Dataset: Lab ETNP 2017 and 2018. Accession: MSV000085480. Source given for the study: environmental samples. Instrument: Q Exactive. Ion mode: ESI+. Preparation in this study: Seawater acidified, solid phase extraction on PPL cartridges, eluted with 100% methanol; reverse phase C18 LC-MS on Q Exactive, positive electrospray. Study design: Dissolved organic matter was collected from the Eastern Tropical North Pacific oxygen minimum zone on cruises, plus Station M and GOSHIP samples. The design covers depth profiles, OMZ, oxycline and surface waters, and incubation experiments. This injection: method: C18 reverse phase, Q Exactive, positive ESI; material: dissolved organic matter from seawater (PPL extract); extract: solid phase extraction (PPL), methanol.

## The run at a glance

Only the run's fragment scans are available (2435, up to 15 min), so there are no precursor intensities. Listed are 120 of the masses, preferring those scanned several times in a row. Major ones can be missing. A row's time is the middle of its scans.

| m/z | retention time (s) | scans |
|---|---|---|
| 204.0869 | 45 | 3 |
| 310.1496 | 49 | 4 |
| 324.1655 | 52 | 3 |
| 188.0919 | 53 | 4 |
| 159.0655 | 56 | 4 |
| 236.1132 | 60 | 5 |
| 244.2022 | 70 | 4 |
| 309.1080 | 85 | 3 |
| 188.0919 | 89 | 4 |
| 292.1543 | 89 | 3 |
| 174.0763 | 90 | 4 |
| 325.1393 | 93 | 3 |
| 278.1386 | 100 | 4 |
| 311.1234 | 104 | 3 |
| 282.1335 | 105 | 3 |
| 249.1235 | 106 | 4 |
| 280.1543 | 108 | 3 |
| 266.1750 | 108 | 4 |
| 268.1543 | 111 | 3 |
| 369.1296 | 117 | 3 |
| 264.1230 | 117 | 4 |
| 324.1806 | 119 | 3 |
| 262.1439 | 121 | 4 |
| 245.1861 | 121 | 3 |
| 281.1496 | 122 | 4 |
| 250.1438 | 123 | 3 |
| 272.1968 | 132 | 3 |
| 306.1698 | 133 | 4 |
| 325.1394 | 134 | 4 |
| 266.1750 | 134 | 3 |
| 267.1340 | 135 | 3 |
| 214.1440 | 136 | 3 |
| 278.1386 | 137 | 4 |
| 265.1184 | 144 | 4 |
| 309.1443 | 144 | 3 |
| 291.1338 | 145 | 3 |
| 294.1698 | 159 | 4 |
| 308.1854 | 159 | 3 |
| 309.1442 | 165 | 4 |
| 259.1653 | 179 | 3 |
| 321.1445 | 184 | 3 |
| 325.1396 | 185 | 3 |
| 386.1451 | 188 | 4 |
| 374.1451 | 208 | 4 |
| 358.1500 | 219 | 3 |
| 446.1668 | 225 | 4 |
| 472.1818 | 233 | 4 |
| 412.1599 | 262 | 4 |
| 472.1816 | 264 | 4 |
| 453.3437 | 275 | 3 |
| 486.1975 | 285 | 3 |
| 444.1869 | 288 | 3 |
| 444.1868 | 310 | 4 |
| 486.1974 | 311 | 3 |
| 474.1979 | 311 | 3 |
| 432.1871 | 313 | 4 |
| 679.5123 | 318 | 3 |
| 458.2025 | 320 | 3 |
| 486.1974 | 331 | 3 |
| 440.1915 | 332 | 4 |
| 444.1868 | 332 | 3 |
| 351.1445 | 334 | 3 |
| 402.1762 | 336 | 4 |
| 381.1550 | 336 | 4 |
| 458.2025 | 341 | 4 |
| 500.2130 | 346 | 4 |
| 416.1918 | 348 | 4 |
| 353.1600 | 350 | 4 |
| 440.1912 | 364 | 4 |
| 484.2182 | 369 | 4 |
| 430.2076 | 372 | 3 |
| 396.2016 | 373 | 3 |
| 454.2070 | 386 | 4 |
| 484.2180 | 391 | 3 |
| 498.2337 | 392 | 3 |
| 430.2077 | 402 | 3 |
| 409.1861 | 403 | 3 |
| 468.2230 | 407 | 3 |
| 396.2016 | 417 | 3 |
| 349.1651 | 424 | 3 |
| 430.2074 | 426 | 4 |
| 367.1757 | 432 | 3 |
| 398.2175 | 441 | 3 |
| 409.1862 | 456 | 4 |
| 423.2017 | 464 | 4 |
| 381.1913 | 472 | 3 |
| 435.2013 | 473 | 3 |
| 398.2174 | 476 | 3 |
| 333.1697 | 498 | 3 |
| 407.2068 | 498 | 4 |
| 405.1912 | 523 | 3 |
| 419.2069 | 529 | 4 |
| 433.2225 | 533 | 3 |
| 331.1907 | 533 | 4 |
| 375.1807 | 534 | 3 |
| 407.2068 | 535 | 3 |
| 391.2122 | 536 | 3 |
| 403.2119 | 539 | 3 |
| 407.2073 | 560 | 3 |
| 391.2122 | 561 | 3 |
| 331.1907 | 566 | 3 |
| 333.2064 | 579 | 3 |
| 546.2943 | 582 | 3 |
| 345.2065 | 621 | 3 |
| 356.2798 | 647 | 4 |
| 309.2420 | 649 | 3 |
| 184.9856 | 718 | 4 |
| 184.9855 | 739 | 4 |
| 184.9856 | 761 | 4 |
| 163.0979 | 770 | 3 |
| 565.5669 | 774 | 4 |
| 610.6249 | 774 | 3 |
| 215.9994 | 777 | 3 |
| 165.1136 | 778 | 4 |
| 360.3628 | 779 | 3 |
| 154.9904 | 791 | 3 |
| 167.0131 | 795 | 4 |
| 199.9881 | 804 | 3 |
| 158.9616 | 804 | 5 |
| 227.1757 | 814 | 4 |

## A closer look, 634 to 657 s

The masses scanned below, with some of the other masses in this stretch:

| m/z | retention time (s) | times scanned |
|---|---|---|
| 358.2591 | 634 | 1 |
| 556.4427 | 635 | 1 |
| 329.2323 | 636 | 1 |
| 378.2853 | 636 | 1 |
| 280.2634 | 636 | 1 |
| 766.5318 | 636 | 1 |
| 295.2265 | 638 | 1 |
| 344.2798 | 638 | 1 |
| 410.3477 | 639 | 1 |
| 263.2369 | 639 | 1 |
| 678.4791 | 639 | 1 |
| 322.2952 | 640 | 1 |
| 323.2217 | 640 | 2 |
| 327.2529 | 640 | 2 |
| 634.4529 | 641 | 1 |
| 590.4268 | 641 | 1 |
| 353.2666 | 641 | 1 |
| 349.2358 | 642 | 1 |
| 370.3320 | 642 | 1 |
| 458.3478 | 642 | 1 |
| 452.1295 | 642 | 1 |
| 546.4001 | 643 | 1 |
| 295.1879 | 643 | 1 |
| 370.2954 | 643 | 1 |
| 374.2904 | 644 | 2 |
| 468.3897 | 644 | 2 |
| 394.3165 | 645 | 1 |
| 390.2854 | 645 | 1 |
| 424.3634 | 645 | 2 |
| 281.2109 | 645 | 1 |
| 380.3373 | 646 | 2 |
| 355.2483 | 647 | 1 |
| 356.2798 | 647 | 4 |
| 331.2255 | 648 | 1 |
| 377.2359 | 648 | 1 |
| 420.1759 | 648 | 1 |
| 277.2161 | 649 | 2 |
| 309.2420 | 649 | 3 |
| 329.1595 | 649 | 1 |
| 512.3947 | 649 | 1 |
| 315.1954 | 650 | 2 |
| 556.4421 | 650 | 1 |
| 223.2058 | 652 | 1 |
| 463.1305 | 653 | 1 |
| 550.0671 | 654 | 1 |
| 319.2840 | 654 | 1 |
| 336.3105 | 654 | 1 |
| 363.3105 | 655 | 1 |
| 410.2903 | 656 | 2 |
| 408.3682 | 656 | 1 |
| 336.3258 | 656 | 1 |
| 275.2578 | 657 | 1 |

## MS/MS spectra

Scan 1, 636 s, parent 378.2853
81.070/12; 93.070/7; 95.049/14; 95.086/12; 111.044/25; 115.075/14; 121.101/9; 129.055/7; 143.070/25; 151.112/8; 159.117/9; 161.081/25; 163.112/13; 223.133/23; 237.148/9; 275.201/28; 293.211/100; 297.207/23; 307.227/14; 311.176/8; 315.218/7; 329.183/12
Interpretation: Likely formula C19H36O6 ([M+NH4]+, ion C19H40NO6+).
Annotated peaks: 81.070: C6H9+ | 93.070: C7H9+ | 95.049: C6H7O+ | 95.086: C7H11+ | 111.044: C6H7O2+ | 115.075: C6H11O2+ | 121.101: C9H13+ | 129.055: C6H9O3+ | 143.070: C7H11O3+ | 151.112: C10H15O+ | 159.117: C12H15+ | 161.081: C7H13O4+ | 163.112: C11H15O+ | 275.201: C18H27O2+ | 293.211: C18H29O3+ | 297.207: C17H29O4+ | 307.227: C19H31O3+ | 315.218: C17H31O5+

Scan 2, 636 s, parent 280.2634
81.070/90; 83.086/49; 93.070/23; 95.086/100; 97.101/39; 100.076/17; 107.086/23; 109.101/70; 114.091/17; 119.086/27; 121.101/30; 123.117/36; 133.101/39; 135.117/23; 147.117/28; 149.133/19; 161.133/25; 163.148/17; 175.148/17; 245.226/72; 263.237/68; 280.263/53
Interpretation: The ion is C18H34NO+.
Annotated peaks: 81.070: C6H9+ | 83.086: C6H11+ | 93.070: C7H9+ | 95.086: C7H11+ | 97.101: C7H13+ | 100.076: C5H10NO+ | 107.086: C8H11+ | 109.101: C8H13+ | 114.091: C6H12NO+ | 119.086: C9H11+ | 121.101: C9H13+ | 123.117: C9H15+ | 133.101: C10H13+ | 135.117: C10H15+ | 147.117: C11H15+ | 149.133: C11H17+ | 163.148: C12H19+ | 245.226: C18H29+ loss of H2O + NH3 | 263.237: C18H31O+ loss of NH3 | 280.263: C18H34NO+ (precursor)

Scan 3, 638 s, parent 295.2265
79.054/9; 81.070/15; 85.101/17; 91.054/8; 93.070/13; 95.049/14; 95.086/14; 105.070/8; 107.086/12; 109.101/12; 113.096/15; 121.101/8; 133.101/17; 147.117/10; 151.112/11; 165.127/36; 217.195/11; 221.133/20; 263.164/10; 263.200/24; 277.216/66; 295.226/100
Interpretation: The ion is C18H31O3+.
Annotated peaks: 79.054: C6H7+ | 81.070: C6H9+ | 85.101: C6H13+ | 91.054: C7H7+ | 93.070: C7H9+ | 95.049: C6H7O+ | 95.086: C7H11+ | 105.070: C8H9+ | 107.086: C8H11+ | 109.101: C8H13+ | 113.096: C7H13O+ | 121.101: C9H13+ | 133.101: C10H13+ | 147.117: C11H15+ | 151.112: C10H15O+ | 165.127: C11H17O+ | 217.195: C16H25+ loss of C2H6O3 | 263.200: C17H27O2+ loss of CH4O | 277.216: C18H29O2+ loss of H2O | 295.226: C18H31O3+ (precursor)

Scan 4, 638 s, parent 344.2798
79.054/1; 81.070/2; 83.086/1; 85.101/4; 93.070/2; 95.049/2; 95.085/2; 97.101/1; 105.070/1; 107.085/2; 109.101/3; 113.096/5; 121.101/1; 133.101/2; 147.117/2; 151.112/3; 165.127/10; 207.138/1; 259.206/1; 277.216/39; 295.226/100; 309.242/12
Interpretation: The ion is C19H38NO4+.
Annotated peaks: 85.101: C6H13+ | 113.096: C7H13O+ | 165.127: C11H17O+ | 277.216: C18H29O2+ | 295.226: C18H31O3+ | 309.242: C19H33O3+ loss of H2O + NH3

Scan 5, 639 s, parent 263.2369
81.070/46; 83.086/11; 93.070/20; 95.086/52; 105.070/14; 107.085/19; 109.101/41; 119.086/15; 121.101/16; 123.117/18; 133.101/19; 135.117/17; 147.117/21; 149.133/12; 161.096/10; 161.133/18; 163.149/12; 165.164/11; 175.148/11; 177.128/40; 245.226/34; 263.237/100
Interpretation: The ion is C18H31O+.
Annotated peaks: 81.070: C6H9+ | 83.086: C6H11+ | 93.070: C7H9+ | 95.086: C7H11+ | 105.070: C8H9+ | 107.085: C8H11+ | 109.101: C8H13+ | 119.086: C9H11+ | 121.101: C9H13+ | 123.117: C9H15+ | 133.101: C10H13+ | 135.117: C10H15+ | 147.117: C11H15+ | 149.133: C11H17+ | 161.133: C12H17+ | 163.149: C12H19+ | 165.164: C12H21+ loss of C6H10O | 175.148: C13H19+ loss of C5H12O | 177.128: C12H17O+ loss of C6H14 | 245.226: C18H29+ loss of H2O | 263.237: C18H31O+ (precursor)

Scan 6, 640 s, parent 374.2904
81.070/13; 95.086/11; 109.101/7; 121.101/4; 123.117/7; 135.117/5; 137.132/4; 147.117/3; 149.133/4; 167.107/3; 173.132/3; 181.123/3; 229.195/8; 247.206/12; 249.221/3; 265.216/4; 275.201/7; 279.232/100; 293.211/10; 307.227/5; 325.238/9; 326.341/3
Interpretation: Likely formula C20H36O5 ([M+NH4]+, ion C20H40NO5+).
Annotated peaks: 81.070: C6H9+ | 95.086: C7H11+ | 109.101: C8H13+ | 123.117: C9H15+ | 135.117: C10H15+ | 137.132: C10H17+ | 149.133: C11H17+ | 229.195: C17H25+ | 247.206: C17H27O+ | 275.201: C18H27O2+ | 279.232: C18H31O2+ | 293.211: C18H29O3+ | 307.227: C19H31O3+ | 325.238: C19H33O4+

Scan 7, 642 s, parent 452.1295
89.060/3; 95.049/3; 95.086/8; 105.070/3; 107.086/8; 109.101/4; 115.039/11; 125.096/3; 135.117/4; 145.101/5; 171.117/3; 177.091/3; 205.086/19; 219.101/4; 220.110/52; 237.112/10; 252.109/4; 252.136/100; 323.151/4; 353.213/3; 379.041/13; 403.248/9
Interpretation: Small ions: 115.039 C5H7O3+, 107.086 C8H11+, 95.086 C7H11+. Candidate ion formulas, none certain: C19H22N3O10+, score 0.34.

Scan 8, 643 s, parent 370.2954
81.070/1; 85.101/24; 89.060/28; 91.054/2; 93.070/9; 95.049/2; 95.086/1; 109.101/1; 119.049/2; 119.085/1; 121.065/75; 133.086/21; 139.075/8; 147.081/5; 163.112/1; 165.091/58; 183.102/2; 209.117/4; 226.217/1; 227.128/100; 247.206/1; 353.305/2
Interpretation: Likely formula C21H36O4 ([M+NH4]+, ion C21H40NO4+). Likely class: Phenol ethers.
Ranked candidates for C21H36O4 [M+NH4]+: CCCCCCC(C)(C)c1ccc(OCCOCCOCCO)cc1 (29%) | not listed (71%)
Annotated peaks: 85.101: C6H13+ | 93.070: C7H9+ | 121.065: C8H9O+ | 139.075: C8H11O2+ | 147.081: C10H11O+ | 165.091: C10H13O2+ | 227.128: C12H19O4+

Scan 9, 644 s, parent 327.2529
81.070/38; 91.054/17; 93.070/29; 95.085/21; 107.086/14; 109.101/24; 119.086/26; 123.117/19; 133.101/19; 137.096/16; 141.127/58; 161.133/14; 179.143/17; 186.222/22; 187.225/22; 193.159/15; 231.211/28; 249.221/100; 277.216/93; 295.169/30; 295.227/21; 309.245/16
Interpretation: Likely formula C19H34O4 ([M+H]+, ion C19H35O4+).
Annotated peaks: 81.070: C6H9+ | 91.054: C7H7+ | 93.070: C7H9+ | 95.085: C7H11+ | 107.086: C8H11+ | 109.101: C8H13+ | 119.086: C9H11+ | 123.117: C9H15+ | 133.101: C10H13+ | 137.096: C9H13O+ | 141.127: C9H17O+ | 161.133: C12H17+ | 179.143: C12H19O+ | 193.159: C13H21O+ | 231.211: C17H27+ | 249.221: C17H29O+ loss of C2H6O3 | 277.216: C18H29O2+ | 295.227: C18H31O3+ loss of CH4O

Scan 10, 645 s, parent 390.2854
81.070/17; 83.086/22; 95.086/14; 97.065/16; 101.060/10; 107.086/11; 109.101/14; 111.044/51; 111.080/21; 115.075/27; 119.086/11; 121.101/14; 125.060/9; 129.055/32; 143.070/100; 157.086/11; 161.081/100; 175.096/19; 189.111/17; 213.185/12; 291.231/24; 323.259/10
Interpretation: Likely formula C20H36O6 ([M+NH4]+, ion C20H40NO6+).
Annotated peaks: 81.070: C6H9+ | 83.086: C6H11+ | 95.086: C7H11+ | 97.065: C6H9O+ | 101.060: C5H9O2+ | 107.086: C8H11+ | 109.101: C8H13+ | 111.044: C6H7O2+ | 111.080: C7H11O+ | 115.075: C6H11O2+ | 119.086: C9H11+ | 121.101: C9H13+ | 125.060: C7H9O2+ | 129.055: C6H9O3+ | 143.070: C7H11O3+ | 157.086: C8H13O3+ | 161.081: C7H13O4+ | 175.096: C8H15O4+ | 189.111: C9H17O4+ | 213.185: C13H25O2+ | 291.231: C19H31O2+

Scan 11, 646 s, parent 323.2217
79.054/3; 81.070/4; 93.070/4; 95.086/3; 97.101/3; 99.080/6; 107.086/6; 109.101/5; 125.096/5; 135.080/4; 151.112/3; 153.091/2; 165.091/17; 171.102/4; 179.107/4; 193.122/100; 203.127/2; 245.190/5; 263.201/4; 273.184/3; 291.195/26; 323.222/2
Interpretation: The ion is C19H31O4+.
Annotated peaks: 81.070: C6H9+ | 99.080: C6H11O+ | 107.086: C8H11+ | 109.101: C8H13+ | 125.096: C8H13O+ | 165.091: C10H13O2+ | 171.102: C9H15O3+ | 193.122: C12H17O2+ | 245.190: C17H25O+ loss of C2H6O3 | 291.195: C18H27O3+ loss of CH4O | 323.222: C19H31O4+ (precursor)

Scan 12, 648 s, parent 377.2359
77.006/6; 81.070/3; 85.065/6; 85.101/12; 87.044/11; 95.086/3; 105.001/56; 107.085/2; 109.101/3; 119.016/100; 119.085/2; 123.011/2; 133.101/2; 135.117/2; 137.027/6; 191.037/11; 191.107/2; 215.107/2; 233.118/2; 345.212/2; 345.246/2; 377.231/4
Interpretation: Likely formula C19H36O5S ([M+H]+, ion C19H37O5S+).
Annotated peaks: 77.006: C2H5OS+ | 85.065: C5H9O+ | 85.101: C6H13+ | 87.044: C4H7O2+ | 105.001: C3H5O2S+ | 119.016: C4H7O2S+ | 137.027: C4H9O3S+ | 191.037: C7H11O4S+

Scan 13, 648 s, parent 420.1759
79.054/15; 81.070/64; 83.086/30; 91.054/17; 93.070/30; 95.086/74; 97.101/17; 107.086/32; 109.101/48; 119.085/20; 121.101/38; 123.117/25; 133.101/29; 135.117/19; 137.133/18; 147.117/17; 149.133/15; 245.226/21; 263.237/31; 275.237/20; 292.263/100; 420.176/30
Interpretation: Small ions: 149.133 C11H17+, 147.117 C11H15+, 137.133 C10H17+, 135.117 C10H15+, 133.101 C10H13+, 123.117 C9H15+, 121.101 C9H13+, 119.085 C9H11+, 109.101 C8H13+, 107.086 C8H11+, 97.101 C7H13+, 95.086 C7H11+, 93.070 C7H9+, 91.054 C7H7+, 83.086 C6H11+, 81.070 C6H9+, 79.054 C6H7+.

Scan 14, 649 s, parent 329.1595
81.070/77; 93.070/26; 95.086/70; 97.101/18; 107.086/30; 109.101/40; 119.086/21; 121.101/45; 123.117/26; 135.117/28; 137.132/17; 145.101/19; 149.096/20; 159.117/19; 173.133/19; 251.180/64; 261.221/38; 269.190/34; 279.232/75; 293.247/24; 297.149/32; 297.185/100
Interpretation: Tentative composition C16H25O7+. This spectrum alone may not be enough to confirm it.
Annotated peaks: 81.070: C6H9+ | 93.070: C7H9+ | 95.086: C7H11+ | 97.101: C7H13+ | 107.086: C8H11+ | 109.101: C8H13+ | 119.086: C9H11+ | 121.101: C9H13+ | 123.117: C9H15+ | 135.117: C10H15+ | 137.132: C10H17+ | 145.101: C11H13+ | 149.096: C10H13O+ | 159.117: C12H15+ | 173.133: C13H17+

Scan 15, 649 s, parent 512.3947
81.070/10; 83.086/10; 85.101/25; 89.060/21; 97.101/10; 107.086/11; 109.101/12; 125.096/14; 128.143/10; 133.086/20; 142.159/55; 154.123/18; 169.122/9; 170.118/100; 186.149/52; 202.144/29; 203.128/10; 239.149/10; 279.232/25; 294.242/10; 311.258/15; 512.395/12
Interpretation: The ion is C29H54NO6+.
Annotated peaks: 81.070: C6H9+ | 83.086: C6H11+ | 85.101: C6H13+ | 97.101: C7H13+ | 107.086: C8H11+ | 109.101: C8H13+ | 125.096: C8H13O+ | 128.143: C8H18N+ | 142.159: C9H20N+ | 154.123: C9H16NO+ | 169.122: C10H17O2+ | 170.118: C9H16NO2+ | 186.149: C10H20NO2+ | 202.144: C10H20NO3+ | 203.128: C10H19O4+ | 239.149: C10H23O6+ | 279.232: C18H31O2+ | 294.242: C18H32NO2+ | 311.258: C19H35O3+ | 512.395: C29H54NO6+ (precursor)

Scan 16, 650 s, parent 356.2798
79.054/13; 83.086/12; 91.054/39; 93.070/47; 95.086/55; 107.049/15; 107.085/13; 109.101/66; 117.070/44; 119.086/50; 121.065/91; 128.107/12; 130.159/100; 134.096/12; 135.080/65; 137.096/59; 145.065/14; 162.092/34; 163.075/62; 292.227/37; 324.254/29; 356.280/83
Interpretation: The ion is C20H38NO4+.
Annotated peaks: 79.054: C6H7+ | 83.086: C6H11+ | 91.054: C7H7+ | 93.070: C7H9+ | 95.086: C7H11+ | 107.049: C7H7O+ | 107.085: C8H11+ | 109.101: C8H13+ | 117.070: C9H9+ | 119.086: C9H11+ | 121.065: C8H9O+ | 128.107: C7H14NO+ | 130.159: C8H20N+ | 134.096: C9H12N+ | 135.080: C9H11O+ | 137.096: C9H13O+ | 145.065: C10H9O+ | 162.092: C10H12NO+ | 163.075: C10H11O2+ | 292.227: C18H30NO2+ | 324.254: C19H34NO3+ loss of CH4O | 356.280: C20H38NO4+ (precursor)

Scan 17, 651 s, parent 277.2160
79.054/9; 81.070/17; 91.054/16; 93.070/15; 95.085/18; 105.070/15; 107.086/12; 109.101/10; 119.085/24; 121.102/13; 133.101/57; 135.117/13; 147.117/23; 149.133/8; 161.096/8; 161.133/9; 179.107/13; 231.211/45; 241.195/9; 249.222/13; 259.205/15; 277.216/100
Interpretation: The ion is C18H29O2+.
Annotated peaks: 79.054: C6H7+ | 81.070: C6H9+ | 91.054: C7H7+ | 93.070: C7H9+ | 95.085: C7H11+ | 105.070: C8H9+ | 107.086: C8H11+ | 109.101: C8H13+ | 119.085: C9H11+ | 121.102: C9H13+ | 133.101: C10H13+ | 135.117: C10H15+ | 147.117: C11H15+ | 149.133: C11H17+ | 161.096: C11H13O+ | 161.133: C12H17+ | 179.107: C11H15O2+ loss of C7H14 | 231.211: C17H27+ loss of CH2O2 | 241.195: C18H25+ loss of 2 H2O | 249.222: C17H29O+ loss of CO | 259.205: C18H27O+ loss of H2O | 277.216: C18H29O2+ (precursor)

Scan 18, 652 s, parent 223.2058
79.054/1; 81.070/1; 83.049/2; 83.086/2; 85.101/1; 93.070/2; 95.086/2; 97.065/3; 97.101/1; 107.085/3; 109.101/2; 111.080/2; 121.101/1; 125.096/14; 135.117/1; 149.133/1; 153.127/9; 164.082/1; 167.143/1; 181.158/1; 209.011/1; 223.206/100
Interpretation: Likely formula C15H26O ([M+H]+, ion C15H27O+).
Ranked candidates for C15H26O [M+H]+: 3-heptyl-5,5-dimethylcyclohex-2-en-1-one, CCCCCCCC1=CC(=O)CC(C)(C)C1 (43%) | not listed (57%)
Annotated peaks: 79.054: C6H7+ | 81.070: C6H9+ | 83.049: C5H7O+ | 83.086: C6H11+ | 85.101: C6H13+ | 93.070: C7H9+ | 95.086: C7H11+ | 97.065: C6H9O+ | 97.101: C7H13+ | 107.085: C8H11+ | 109.101: C8H13+ | 111.080: C7H11O+ | 121.101: C9H13+ | 125.096: C8H13O+ loss of C7H14 | 135.117: C10H15+ loss of C5H12O | 153.127: C10H17O+ loss of C5H10 | 167.143: C11H19O+ loss of C4H8 | 223.206: C15H27O+ (precursor)

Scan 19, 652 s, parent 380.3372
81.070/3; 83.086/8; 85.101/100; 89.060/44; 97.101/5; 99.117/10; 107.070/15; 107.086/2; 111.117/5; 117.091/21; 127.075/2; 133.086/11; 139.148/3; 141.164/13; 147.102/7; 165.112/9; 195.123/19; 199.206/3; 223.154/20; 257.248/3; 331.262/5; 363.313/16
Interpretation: Likely formula C20H42O5 ([M+NH4]+, ion C20H46NO5+).
Annotated peaks: 83.086: C6H11+ | 85.101: C6H13+ | 97.101: C7H13+ | 99.117: C7H15+ | 107.070: C4H11O3+ | 111.117: C8H15+ | 117.091: C6H13O2+ | 141.164: C10H21+ | 147.102: C7H15O3+ | 165.112: C7H17O4+ | 195.123: C8H19O5+ | 223.154: C10H23O5+

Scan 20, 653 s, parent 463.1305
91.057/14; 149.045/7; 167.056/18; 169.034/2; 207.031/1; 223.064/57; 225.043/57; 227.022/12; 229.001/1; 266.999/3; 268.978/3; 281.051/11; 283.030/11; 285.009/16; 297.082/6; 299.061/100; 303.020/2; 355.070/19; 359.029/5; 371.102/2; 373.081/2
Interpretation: Level 2: C23H25F3N2O5S | [M+H-2H2O]+ | CC1CN(c2ccc(OC(F)(F)F)cc2)CC(C)N1S(=O)(=O)c1cccc2c1CC(C(=O)O)C2.
Annotated peaks: 91.057: C4H11S+ | 303.020: C15H6F3N2S+ | 359.029: C17H9F2N2O3S+

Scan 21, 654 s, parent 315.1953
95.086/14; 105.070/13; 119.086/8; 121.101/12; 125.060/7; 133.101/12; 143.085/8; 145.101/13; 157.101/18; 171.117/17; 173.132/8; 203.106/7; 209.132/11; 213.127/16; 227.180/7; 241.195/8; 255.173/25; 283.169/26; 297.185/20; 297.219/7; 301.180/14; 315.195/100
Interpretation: The ion is C20H27O3+.
Annotated peaks: 95.086: C7H11+ | 105.070: C8H9+ | 119.086: C9H11+ | 121.101: C9H13+ | 125.060: C7H9O2+ | 133.101: C10H13+ | 143.085: C11H11+ | 145.101: C11H13+ | 157.101: C12H13+ | 171.117: C13H15+ | 173.132: C13H17+ | 203.106: C13H15O2+ | 209.132: C16H17+ | 213.127: C15H17O+ | 227.180: C17H23+ loss of C3H4O3 | 241.195: C18H25+ loss of C2H2O3 | 283.169: C19H23O2+ loss of CH4O | 297.185: C20H25O2+ loss of H2O | 301.180: C19H25O3+ loss of CH2 | 315.195: C20H27O3+ (precursor)

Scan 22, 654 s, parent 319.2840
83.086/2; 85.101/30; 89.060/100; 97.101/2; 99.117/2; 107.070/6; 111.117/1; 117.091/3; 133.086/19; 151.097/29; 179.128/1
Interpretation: Formula C18H38O4, ion [M+H]+. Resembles Triethylene Glycol Monododecyl Ether (CCCCCCCCCCCCOCCOCCOCCO) but not peak for peak; possibly an isomer. Chain isomers are possible.
Annotated peaks: 85.101: C6H13+ | 97.101: C7H13+ | 99.117: C7H15+ | 107.070: C4H11O3+ | 151.097: C6H15O4+

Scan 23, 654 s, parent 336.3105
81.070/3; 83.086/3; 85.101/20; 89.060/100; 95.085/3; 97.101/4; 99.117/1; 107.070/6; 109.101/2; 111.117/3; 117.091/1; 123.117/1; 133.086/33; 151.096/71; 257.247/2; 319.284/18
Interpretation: Elutes with scan 22, and the two masses fit one molecule, C18H38O4, as [M+H]+ there and [M+NH4]+ here. Likely Triethylene Glycol Monododecyl Ether, CCCCCCCCCCCCOCCOCCOCCO or a close isomer (C18H38O4, [M+NH4]+).
Annotated peaks: 85.101: C6H13+ | 97.101: C7H13+ | 107.070: C4H11O3+ | 151.096: C6H15O4+ | 319.284: C18H39O4+ loss of NH3

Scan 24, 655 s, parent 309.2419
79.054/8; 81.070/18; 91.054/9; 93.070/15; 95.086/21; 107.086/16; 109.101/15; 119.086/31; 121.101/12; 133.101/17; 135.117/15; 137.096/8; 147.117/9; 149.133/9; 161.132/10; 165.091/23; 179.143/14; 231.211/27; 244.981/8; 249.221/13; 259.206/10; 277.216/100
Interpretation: The ion is C19H33O3+.
Annotated peaks: 79.054: C6H7+ | 81.070: C6H9+ | 91.054: C7H7+ | 93.070: C7H9+ | 95.086: C7H11+ | 107.086: C8H11+ | 109.101: C8H13+ | 119.086: C9H11+ | 121.101: C9H13+ | 133.101: C10H13+ | 135.117: C10H15+ | 137.096: C9H13O+ | 147.117: C11H15+ | 149.133: C11H17+ | 161.132: C12H17+ | 165.091: C10H13O2+ | 179.143: C12H19O+ | 231.211: C17H27+ loss of C2H6O3 | 249.221: C17H29O+ loss of C2H4O2 | 259.206: C18H27O+ | 277.216: C18H29O2+ loss of CH4O

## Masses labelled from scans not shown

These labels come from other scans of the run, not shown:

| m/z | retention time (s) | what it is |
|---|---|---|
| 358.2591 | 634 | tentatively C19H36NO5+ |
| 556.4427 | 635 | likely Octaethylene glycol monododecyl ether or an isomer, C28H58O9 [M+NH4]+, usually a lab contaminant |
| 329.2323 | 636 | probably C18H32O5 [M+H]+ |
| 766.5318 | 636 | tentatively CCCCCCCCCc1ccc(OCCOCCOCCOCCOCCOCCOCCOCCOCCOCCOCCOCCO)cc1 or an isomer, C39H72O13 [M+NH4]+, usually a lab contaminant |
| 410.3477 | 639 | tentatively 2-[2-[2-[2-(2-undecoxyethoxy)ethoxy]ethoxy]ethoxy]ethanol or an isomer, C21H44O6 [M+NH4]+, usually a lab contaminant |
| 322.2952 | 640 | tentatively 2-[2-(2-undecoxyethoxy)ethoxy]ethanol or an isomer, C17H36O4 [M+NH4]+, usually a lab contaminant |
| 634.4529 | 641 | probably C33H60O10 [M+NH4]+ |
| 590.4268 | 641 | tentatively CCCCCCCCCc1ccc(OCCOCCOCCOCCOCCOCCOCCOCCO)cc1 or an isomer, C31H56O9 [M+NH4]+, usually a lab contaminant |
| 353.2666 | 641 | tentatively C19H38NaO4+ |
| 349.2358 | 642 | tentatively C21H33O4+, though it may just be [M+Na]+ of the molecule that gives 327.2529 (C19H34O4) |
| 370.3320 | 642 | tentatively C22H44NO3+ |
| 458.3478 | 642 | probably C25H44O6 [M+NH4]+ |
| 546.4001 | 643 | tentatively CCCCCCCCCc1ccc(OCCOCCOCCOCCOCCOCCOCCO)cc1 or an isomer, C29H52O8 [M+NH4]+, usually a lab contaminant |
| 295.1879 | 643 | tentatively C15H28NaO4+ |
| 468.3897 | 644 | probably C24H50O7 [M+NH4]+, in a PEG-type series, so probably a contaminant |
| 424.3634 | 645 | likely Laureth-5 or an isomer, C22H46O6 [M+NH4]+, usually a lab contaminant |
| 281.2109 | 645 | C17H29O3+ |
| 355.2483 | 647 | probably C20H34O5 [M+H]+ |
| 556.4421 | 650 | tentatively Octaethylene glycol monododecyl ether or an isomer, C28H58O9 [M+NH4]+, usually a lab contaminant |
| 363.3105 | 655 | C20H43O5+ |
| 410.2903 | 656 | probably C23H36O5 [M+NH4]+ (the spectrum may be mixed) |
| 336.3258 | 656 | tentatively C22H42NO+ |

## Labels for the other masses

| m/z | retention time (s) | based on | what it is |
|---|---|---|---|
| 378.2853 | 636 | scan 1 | probably C19H36O6 [M+NH4]+ |
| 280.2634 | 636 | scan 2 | C18H34NO+ |
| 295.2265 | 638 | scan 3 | C18H31O3+ |
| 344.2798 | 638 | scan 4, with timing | probably [M+NH4]+ of the molecule that gives 327.2529 (C19H34O4) |
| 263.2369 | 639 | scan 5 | C18H31O+ |
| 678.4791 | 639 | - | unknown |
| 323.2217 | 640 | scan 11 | C19H31O4+ |
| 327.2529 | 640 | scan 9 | probably C19H34O4 [M+H]+ |
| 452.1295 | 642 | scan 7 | unknown |
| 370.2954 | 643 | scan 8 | probably C21H36O4 [M+NH4]+ |
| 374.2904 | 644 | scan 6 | probably C20H36O5 [M+NH4]+ |
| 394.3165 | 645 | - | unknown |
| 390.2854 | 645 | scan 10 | probably C20H36O6 [M+NH4]+ |
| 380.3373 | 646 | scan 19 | probably C20H42O5 [M+NH4]+, in a PEG-type series, so probably a contaminant |
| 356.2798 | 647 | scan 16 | C20H38NO4+ |
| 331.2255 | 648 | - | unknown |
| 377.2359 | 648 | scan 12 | probably C19H36O5S [M+H]+ |
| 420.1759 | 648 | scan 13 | unknown |
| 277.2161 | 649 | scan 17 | C18H29O2+ |
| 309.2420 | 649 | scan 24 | C19H33O3+ |
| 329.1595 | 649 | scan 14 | tentatively C16H25O7+ |
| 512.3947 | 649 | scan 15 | C29H54NO6+ |
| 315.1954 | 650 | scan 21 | C20H27O3+ |
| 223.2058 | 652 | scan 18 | probably C15H26O [M+H]+ |
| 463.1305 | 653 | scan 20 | putatively CC1CN(c2ccc(OC(F)(F)F)cc2)CC(C)N1S(=O)(=O)c1cccc2c1CC(C(=O)O)C2, C23H25F3N2O5S [M+H-2H2O]+ |
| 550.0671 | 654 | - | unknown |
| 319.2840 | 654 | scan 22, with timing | probably [M+H]+ of the molecule that gives 336.3105 (likely Triethylene Glycol Monododecyl Ether or an isomer), usually a lab contaminant |
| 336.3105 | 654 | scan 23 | likely Triethylene Glycol Monododecyl Ether or an isomer, C18H38O4 [M+NH4]+, usually a lab contaminant |
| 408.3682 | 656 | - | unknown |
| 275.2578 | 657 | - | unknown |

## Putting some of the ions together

- At 640 s, 2 masses probably come from one molecule, C19H34O4: 327.2529 [M+H]+ and 344.2798 [M+NH4]+.
- At 654 s, 2 masses probably come from one molecule, likely Triethylene Glycol Monododecyl Ether or an isomer (C18H38O4), usually a lab contaminant: 336.3105 [M+NH4]+ and 319.2840 [M+H]+.